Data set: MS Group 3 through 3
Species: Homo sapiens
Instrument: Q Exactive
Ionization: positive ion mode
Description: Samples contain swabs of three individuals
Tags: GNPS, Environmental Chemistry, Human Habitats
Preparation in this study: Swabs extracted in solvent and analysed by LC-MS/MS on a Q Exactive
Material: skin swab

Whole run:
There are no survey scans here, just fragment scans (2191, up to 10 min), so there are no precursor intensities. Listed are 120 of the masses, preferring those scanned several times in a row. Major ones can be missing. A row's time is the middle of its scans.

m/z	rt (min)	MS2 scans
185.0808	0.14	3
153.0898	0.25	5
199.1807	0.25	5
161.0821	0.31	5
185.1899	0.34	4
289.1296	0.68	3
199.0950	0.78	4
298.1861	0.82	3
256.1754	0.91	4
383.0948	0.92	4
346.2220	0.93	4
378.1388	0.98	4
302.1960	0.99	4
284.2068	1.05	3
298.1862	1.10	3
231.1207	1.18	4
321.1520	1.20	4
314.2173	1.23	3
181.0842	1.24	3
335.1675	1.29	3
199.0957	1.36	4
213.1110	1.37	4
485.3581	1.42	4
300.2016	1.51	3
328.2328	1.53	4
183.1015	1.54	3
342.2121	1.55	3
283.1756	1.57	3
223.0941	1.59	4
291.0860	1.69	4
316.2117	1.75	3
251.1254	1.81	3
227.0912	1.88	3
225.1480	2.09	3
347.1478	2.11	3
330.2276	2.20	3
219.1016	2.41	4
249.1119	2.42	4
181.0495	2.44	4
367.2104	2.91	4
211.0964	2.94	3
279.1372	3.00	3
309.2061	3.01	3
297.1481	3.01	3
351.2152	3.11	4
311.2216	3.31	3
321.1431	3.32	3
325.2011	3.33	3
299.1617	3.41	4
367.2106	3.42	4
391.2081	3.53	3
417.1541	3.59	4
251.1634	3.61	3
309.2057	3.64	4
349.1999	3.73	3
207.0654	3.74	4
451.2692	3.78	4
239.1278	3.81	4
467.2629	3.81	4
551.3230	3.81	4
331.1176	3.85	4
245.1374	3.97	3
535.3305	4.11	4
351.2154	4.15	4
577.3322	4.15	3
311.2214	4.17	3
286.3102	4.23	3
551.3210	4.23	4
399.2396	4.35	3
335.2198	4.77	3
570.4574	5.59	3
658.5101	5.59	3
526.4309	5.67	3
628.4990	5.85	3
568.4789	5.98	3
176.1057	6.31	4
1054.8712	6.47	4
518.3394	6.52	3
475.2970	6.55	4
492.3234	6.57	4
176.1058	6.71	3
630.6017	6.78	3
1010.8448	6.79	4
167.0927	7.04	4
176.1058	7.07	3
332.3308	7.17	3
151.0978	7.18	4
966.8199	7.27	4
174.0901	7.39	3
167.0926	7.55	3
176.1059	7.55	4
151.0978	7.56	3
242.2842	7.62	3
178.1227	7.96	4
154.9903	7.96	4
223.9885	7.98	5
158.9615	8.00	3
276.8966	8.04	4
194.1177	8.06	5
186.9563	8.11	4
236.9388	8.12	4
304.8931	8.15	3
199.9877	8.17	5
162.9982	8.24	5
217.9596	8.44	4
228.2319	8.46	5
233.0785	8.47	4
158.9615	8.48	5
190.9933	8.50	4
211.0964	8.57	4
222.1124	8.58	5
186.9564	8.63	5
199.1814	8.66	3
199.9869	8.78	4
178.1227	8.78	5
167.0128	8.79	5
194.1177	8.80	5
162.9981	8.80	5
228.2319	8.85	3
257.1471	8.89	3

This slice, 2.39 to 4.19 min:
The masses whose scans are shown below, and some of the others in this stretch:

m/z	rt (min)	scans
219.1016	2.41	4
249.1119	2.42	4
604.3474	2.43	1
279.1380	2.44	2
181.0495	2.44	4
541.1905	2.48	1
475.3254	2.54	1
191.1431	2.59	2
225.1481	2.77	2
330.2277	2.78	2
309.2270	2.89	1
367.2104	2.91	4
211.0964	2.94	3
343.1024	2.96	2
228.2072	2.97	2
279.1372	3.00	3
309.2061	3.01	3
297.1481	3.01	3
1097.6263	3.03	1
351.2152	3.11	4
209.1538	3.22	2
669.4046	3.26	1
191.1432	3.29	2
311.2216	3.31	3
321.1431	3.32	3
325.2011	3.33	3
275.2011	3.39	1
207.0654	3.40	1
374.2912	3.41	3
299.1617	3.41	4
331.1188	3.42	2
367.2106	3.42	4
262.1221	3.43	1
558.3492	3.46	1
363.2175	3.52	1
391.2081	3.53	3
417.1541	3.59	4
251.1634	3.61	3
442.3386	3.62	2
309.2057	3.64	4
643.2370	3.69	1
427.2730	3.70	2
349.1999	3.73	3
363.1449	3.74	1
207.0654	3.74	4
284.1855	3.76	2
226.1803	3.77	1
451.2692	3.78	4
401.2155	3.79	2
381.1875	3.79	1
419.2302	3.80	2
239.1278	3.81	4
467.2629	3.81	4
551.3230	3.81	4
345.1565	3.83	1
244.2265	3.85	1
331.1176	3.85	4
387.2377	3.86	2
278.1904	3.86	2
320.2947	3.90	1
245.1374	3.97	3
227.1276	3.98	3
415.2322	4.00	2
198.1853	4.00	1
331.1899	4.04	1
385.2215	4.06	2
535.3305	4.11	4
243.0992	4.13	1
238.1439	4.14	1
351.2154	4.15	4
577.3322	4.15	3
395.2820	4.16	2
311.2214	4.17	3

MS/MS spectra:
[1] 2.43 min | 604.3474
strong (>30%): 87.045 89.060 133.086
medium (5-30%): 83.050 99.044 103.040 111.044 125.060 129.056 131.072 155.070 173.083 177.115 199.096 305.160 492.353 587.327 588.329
Fragments with one fitting formula: 125.060 C7H9O2+, 111.044 C6H7O2+, 103.040 C4H7O3+, 99.044 C5H7O2+, 89.060 C4H9O2+, 87.045 C4H7O2+, 83.050 C5H7O+. Possible markers: 89.060 (polyethylene glycol unit). Formula candidates: C33H50NO9+ 0.50.

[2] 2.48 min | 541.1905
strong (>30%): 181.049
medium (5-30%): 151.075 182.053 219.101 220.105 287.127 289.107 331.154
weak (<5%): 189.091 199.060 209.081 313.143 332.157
Tentative composition C25H33O13+. Another ion of the same compound would help confirm this. Estimated probability 0.70.
Assigned peaks:
m/z 331.154 C19H23O5+
m/z 313.143 C19H21O4+
m/z 289.107 C16H17O5+
m/z 287.127 C17H19O4+
m/z 219.101 C13H15O3+
m/z 209.081 C11H13O4+
m/z 199.060 C9H11O5+
m/z 189.091 C12H13O2+
m/z 181.049 C9H9O4+
m/z 151.075 C9H11O2+

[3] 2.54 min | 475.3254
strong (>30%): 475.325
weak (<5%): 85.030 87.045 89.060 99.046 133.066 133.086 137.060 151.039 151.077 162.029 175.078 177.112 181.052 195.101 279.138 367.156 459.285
[M+Na]+ of C24H44N4O4; best candidate, uncertain: O=C1CCCCC(=O)NCCCCCCNC(=O)CCCCC(=O)NCCCCCCN1. Estimated probability 0.58. Class: Lactams. Another ion of the same compound would help confirm this.
Assigned peaks:
m/z 475.325 precursor
m/z 181.052 C12H7NO+•
m/z 162.029 C7H7NaO3+•
m/z 151.039 C8H7O3+
m/z 137.060 C8H9O2+
m/z 87.045 C4H7O2+

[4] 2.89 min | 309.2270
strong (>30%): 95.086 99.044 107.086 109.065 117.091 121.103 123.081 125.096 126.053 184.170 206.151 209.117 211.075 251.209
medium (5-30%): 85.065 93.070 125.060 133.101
Fragments with one fitting formula: 117.091 C6H13O2+, 109.065 C7H9O+, 107.086 C8H11+, 99.044 C5H7O2+, 95.086 C7H11+, 93.070 C7H9+, 85.065 C5H9O+. Formula candidates: C15H33O6+ 0.19.

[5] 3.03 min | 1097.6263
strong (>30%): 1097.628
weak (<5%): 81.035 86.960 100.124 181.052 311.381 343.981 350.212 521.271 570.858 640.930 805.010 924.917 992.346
Tentative composition C48H98NaO25+. Another ion of the same compound would help confirm this.

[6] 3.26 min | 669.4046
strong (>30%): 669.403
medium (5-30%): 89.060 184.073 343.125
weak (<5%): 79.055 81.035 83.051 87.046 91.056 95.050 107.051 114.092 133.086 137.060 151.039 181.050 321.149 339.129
Fragments with one fitting formula: 114.092 C6H12NO+, 95.050 C6H7O+, 89.060 C4H9O2+, 79.055 C6H7+. Possible markers: 89.060 (polyethylene glycol unit).

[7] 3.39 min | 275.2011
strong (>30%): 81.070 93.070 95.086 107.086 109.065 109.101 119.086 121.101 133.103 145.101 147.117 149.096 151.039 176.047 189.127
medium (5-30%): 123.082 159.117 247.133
Ion formula C18H27O2+; adduct and structure open. Estimated probability 1.00.
Assigned peaks:
m/z 189.127 C13H17O+
m/z 159.117 C12H15+
m/z 149.096 C10H13O+
m/z 147.117 C11H15+
m/z 145.101 C11H13+
m/z 121.101 C9H13+
m/z 119.086 C9H11+
m/z 109.101 C8H13+
m/z 109.065 C7H9O+
m/z 107.086 C8H11+
m/z 95.086 C7H11+
m/z 93.070 C7H9+
m/z 81.070 C6H9+

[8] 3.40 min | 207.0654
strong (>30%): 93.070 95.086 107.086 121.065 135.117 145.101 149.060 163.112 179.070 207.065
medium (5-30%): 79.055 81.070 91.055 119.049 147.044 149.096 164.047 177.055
Ion formula C11H11O4+; adduct and structure open. Estimated probability 0.98.
Assigned peaks:
m/z 207.065 precursor
m/z 179.070 C10H11O3+
m/z 177.055 C10H9O3+
m/z 164.047 C9H8O3+•
m/z 149.060 C9H9O2+
m/z 147.044 C9H7O2+
m/z 121.065 C8H9O+
m/z 119.049 C8H7O+
m/z 107.086 C8H11+
m/z 93.070 C7H9+
m/z 91.055 C7H7+
m/z 79.055 C6H7+

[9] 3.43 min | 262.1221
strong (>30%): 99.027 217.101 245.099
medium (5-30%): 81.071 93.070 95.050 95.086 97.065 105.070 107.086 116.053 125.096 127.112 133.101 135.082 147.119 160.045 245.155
Precursor loses CH3NO to 217.101. Fragments with one fitting formula: 127.112 C8H15O+, 125.096 C8H13O+, 107.086 C8H11+, 105.070 C8H9+, 97.065 C6H9O+, 95.086 C7H11+, 95.050 C6H7O+, 93.070 C7H9+.

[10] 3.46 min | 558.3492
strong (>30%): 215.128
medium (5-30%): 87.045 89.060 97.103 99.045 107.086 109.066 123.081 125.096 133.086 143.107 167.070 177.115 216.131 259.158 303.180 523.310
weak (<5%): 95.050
Ion C25H52NO12+, likely [M+NH4]+ of C25H48O12; structure open. Estimated probability 0.93.
Chance of each structure for C25H48O12 [M+NH4]+:
0.09 O=C(O)CCCCCCCC(=O)OCCOCCOCCOCCOCCOCCOCCOCCO (in silico)
0.04 O=C(CCCCCCCC(=O)OCCOCCOCCOCCO)OCCOCCOCCOCCO (in silico)
0.87 not listed
Assigned peaks:
m/z 523.310 C25H47O11+
m/z 303.180 C15H27O6+
m/z 259.158 C16H21NO2+•
m/z 215.128 C11H19O4+
m/z 167.070 C9H11O3+
m/z 143.107 C8H15O2+
m/z 125.096 C8H13O+
m/z 123.081 C8H11O+
m/z 107.086 C8H11+
m/z 95.050 C6H7O+
m/z 89.060 C4H9O2+
m/z 87.045 C4H7O2+

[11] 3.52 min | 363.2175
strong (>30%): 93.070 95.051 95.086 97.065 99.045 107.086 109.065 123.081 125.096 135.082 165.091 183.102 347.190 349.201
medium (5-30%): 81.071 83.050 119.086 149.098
Ion formula C21H31O5+; adduct and structure open. Estimated probability 0.94.
Assigned peaks:
m/z 349.201 C20H29O5+
m/z 183.102 C10H15O3+
m/z 165.091 C10H13O2+
m/z 125.096 C8H13O+
m/z 123.081 C8H11O+
m/z 119.086 C9H11+
m/z 109.065 C7H9O+
m/z 107.086 C8H11+
m/z 99.045 C5H7O2+
m/z 97.065 C6H9O+
m/z 95.086 C7H11+
m/z 93.070 C7H9+
m/z 83.050 C5H7O+
m/z 81.071 C6H9+

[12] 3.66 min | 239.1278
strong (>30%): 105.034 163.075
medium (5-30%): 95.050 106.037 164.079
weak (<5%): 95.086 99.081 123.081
Ion C13H19O4+, likely [M+H]+ of C13H18O4; structure open. Estimated probability 0.93. Class: Benzene and substituted derivatives.
Assigned peaks:
m/z 163.075 C10H11O2+
m/z 123.081 C8H11O+
m/z 105.034 C7H5O+
m/z 99.081 C6H11O+
m/z 95.086 C7H11+
m/z 95.050 C6H7O+

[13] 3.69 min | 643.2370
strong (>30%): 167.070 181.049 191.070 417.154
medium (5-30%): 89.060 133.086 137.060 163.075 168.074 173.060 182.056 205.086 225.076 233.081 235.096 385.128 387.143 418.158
Ion C33H39O13+, likely [M+H]+ of C33H38O13; structure open. Estimated probability 0.90. Class: Furanoid lignans.
Assigned peaks:
m/z 417.154 C22H25O8+
m/z 387.143 C21H23O7+
m/z 385.128 C21H21O7+
m/z 235.096 C13H15O4+
m/z 233.081 C13H13O4+
m/z 225.076 C11H13O5+
m/z 205.086 C12H13O3+
m/z 191.070 C11H11O3+
m/z 181.049 C9H9O4+
m/z 173.060 C11H9O2+
m/z 167.070 C9H11O3+
m/z 163.075 C10H11O2+
m/z 137.060 C8H9O2+
m/z 89.060 C4H9O2+

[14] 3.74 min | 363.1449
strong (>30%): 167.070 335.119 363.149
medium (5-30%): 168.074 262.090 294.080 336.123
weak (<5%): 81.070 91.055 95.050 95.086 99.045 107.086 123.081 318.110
Fragments with one fitting formula: 95.086 C7H11+, 91.055 C7H7+.

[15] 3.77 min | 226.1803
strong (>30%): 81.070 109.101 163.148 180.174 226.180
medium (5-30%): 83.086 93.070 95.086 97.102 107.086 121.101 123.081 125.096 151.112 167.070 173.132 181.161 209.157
Ion formula C13H24NO2+; adduct and structure open. Estimated probability 0.99.
Assigned peaks:
m/z 226.180 precursor
m/z 180.174 C12H22N+
m/z 173.132 C13H17+
m/z 163.148 C12H19+
m/z 151.112 C10H15O+
m/z 125.096 C8H13O+
m/z 123.081 C8H11O+
m/z 121.101 C9H13+
m/z 109.101 C8H13+
m/z 107.086 C8H11+
m/z 97.102 C7H13+
m/z 95.086 C7H11+
m/z 93.070 C7H9+
m/z 83.086 C6H11+
m/z 81.070 C6H9+

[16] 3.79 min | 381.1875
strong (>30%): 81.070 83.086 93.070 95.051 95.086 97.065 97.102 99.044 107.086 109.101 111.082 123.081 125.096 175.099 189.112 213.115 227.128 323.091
Fragments with one fitting formula: 125.096 C8H13O+, 123.081 C8H11O+, 109.101 C8H13+, 107.086 C8H11+, 99.044 C5H7O2+, 97.102 C7H13+, 97.065 C6H9O+, 95.086 C7H11+, 93.070 C7H9+, 83.086 C6H11+, 81.070 C6H9+. Formula candidates: C15H29N2O9+ 0.10.

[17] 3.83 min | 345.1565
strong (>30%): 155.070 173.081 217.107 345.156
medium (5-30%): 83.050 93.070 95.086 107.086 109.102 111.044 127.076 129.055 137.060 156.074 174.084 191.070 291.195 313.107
Ion formula C16H25O8+; adduct and structure open. Estimated probability 0.99.
Assigned peaks:
m/z 345.156 precursor
m/z 217.107 C10H17O5+
m/z 173.081 C8H13O4+
m/z 155.070 C8H11O3+
m/z 137.060 C8H9O2+
m/z 129.055 C6H9O3+
m/z 127.076 C7H11O2+
m/z 111.044 C6H7O2+
m/z 109.102 C8H13+
m/z 107.086 C8H11+
m/z 95.086 C7H11+
m/z 93.070 C7H9+
m/z 83.050 C5H7O+

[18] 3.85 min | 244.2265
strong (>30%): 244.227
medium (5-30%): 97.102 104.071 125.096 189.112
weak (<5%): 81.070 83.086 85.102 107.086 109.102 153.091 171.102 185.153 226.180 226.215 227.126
Ion formula C14H30NO2+; adduct and structure open. Estimated probability 0.98.
Assigned peaks:
m/z 244.227 precursor
m/z 185.153 C11H21O2+
m/z 125.096 C8H13O+
m/z 109.102 C8H13+
m/z 107.086 C8H11+
m/z 104.071 C4H10NO2+
m/z 97.102 C7H13+
m/z 85.102 C6H13+
m/z 83.086 C6H11+
m/z 81.070 C6H9+

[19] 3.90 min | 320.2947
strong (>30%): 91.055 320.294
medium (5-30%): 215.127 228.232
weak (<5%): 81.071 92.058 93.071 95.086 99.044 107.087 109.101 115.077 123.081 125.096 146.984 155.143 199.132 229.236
Ion formula C21H38NO+; adduct and structure open. Estimated probability 0.93.
Assigned peaks:
m/z 320.294 precursor
m/z 228.232 C14H30NO+
m/z 155.143 C10H19O+
m/z 125.096 C8H13O+
m/z 123.081 C8H11O+
m/z 109.101 C8H13+
m/z 95.086 C7H11+
m/z 91.055 C7H7+
m/z 81.071 C6H9+

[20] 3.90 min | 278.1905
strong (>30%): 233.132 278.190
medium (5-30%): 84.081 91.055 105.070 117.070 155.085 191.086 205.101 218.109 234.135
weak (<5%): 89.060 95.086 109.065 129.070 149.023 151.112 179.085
Ion formula C20H24N+; adduct and structure open. Estimated probability 1.00.
Assigned peaks:
m/z 278.190 precursor
m/z 233.132 C18H17+
m/z 218.109 C17H14+•
m/z 205.101 C16H13+
m/z 191.086 C15H11+
m/z 179.085 C14H11+
m/z 155.085 C12H11+
m/z 129.070 C10H9+
m/z 117.070 C9H9+
m/z 105.070 C8H9+
m/z 95.086 C7H11+
m/z 91.055 C7H7+
m/z 84.081 C5H10N+

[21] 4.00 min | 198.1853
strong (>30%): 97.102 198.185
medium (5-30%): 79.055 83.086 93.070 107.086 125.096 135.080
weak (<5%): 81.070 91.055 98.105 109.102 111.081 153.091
Ion formula C12H24NO+; adduct and structure open. Estimated probability 0.99.
Assigned peaks:
m/z 198.185 precursor
m/z 125.096 C8H13O+
m/z 111.081 C7H11O+
m/z 109.102 C8H13+
m/z 107.086 C8H11+
m/z 97.102 C7H13+
m/z 93.070 C7H9+
m/z 91.055 C7H7+
m/z 83.086 C6H11+
m/z 81.070 C6H9+
m/z 79.055 C6H7+

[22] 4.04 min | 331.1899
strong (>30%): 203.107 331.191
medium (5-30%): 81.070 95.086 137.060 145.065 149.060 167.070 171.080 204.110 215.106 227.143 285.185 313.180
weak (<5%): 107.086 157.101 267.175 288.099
Ion formula C20H27O4+; adduct and structure open. Estimated probability 1.00.
Assigned peaks:
m/z 331.191 precursor
m/z 313.180 C20H25O3+
m/z 285.185 C19H25O2+
m/z 267.175 C19H23O+
m/z 227.143 C16H19O+
m/z 215.106 C14H15O2+
m/z 203.107 C13H15O2+
m/z 171.080 C12H11O+
m/z 167.070 C9H11O3+
m/z 157.101 C12H13+
m/z 149.060 C9H9O2+
m/z 145.065 C10H9O+
m/z 137.060 C8H9O2+
m/z 107.086 C8H11+
m/z 95.086 C7H11+
m/z 81.070 C6H9+

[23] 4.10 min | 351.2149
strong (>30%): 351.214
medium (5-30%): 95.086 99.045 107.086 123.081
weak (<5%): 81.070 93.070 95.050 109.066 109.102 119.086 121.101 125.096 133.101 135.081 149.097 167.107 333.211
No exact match. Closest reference: FA 18:3;O2 ([M+H-H2O]+ 293.2111), shifted by +58.0055 (+C2H2O2). Ion formula C20H31O5+. The scaffold is a hypothesis.
Assigned peaks:
m/z 351.214 precursor
m/z 167.107 C10H15O2+
m/z 149.097 C10H13O+
m/z 135.081 C9H11O+
m/z 125.096 C8H13O+
m/z 123.081 C8H11O+
m/z 121.101 C9H13+
m/z 119.086 C9H11+
m/z 109.102 C8H13+
m/z 107.086 C8H11+
m/z 95.086 C7H11+
m/z 95.050 C6H7O+
m/z 93.070 C7H9+
m/z 81.070 C6H9+

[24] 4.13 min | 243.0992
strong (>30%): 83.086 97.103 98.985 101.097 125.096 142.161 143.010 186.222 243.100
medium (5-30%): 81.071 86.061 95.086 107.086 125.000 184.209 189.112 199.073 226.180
Ion formula C13H16NaO3+; adduct and structure open. Another ion of the same compound would help confirm this. Estimated probability 0.98.
Assigned peaks:
m/z 243.100 precursor
m/z 199.073 C11H12NaO2+
m/z 143.010 C7H4NaO2+
m/z 125.096 C8H13O+
m/z 107.086 C8H11+
m/z 101.097 C6H13O+
m/z 95.086 C7H11+
m/z 83.086 C6H11+
m/z 81.071 C6H9+

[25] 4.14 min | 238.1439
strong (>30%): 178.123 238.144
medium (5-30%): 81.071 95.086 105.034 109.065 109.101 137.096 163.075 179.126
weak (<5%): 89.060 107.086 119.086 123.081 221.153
Ion formula C13H20NO3+; adduct and structure open. Estimated probability 1.00.
Assigned peaks:
m/z 238.144 precursor
m/z 178.123 C11H16NO+
m/z 163.075 C10H11O2+
m/z 137.096 C9H13O+
m/z 123.081 C8H11O+
m/z 119.086 C9H11+
m/z 109.101 C8H13+
m/z 109.065 C7H9O+
m/z 107.086 C8H11+
m/z 105.034 C7H5O+
m/z 95.086 C7H11+
m/z 81.071 C6H9+

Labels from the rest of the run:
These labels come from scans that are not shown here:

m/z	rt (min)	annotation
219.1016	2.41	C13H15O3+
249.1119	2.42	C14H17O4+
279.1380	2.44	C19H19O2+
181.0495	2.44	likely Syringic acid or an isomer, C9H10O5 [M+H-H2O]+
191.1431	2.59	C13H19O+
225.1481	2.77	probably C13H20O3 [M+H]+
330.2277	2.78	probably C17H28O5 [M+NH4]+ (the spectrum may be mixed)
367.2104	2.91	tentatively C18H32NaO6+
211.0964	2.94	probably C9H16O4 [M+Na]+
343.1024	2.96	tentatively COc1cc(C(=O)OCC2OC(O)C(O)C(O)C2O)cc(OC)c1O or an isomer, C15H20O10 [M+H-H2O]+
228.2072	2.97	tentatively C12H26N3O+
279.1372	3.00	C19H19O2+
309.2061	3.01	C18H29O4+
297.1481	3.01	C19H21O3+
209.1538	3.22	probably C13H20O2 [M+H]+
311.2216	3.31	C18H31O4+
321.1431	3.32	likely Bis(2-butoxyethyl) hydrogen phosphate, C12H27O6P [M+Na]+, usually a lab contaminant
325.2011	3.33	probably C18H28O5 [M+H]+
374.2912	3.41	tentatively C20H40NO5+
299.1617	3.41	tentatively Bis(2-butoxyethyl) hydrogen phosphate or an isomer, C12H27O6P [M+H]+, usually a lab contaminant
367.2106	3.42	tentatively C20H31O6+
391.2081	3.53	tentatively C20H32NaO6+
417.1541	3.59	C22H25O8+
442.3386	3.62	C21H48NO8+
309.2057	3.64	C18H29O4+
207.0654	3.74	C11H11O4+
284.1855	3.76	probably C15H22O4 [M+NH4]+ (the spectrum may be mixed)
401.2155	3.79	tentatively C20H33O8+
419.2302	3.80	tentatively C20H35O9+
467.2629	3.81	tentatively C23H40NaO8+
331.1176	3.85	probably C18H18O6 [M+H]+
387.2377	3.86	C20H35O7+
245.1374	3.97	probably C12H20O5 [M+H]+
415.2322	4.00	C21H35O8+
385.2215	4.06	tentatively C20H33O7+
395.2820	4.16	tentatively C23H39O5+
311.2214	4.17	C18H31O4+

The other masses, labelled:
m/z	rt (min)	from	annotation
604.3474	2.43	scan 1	unknown
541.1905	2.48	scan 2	tentatively C25H33O13+
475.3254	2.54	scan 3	tentatively O=C1CCCCC(=O)NCCCCCCNC(=O)CCCCC(=O)NCCCCCCN1, C24H44N4O4 [M+Na]+, usually a lab contaminant
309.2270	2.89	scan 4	unknown
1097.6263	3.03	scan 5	tentatively C48H98NaO25+
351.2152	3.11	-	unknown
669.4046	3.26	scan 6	unknown
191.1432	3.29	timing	probably [M+H-H2O]+ of the molecule that gives 209.1538 (C13H20O2)
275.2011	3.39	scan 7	C18H27O2+
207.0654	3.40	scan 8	C11H11O4+
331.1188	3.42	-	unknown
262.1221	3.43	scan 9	unknown
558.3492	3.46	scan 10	probably C25H48O12 [M+NH4]+
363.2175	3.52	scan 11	C21H31O5+
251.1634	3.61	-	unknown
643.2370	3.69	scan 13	probably C33H38O13 [M+H]+
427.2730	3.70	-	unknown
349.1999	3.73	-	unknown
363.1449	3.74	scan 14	unknown
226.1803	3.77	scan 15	C13H24NO2+
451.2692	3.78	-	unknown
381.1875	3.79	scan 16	unknown
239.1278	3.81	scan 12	probably C13H18O4 [M+H]+
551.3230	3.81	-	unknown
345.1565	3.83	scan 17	C16H25O8+
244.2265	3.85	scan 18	C14H30NO2+
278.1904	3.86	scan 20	C20H24N+
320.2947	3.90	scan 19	C21H38NO+
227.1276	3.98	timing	probably [M+H-H2O]+ of the molecule that gives 245.1374 (C12H20O5)
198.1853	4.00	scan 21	C12H24NO+
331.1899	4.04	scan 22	C20H27O4+
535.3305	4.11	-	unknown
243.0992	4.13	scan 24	probably C13H16NaO3+
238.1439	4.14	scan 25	C13H20NO3+
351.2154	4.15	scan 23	C20H31O5+
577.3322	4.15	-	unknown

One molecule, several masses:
- At 3.22 min, 2 masses probably come from one molecule, C13H20O2: 209.1538 [M+H]+ and 191.1432 [M+H-H2O]+.
- At 3.97 min, 2 masses probably come from one molecule, C12H20O5: 245.1374 [M+H]+ and 227.1276 [M+H-H2O]+.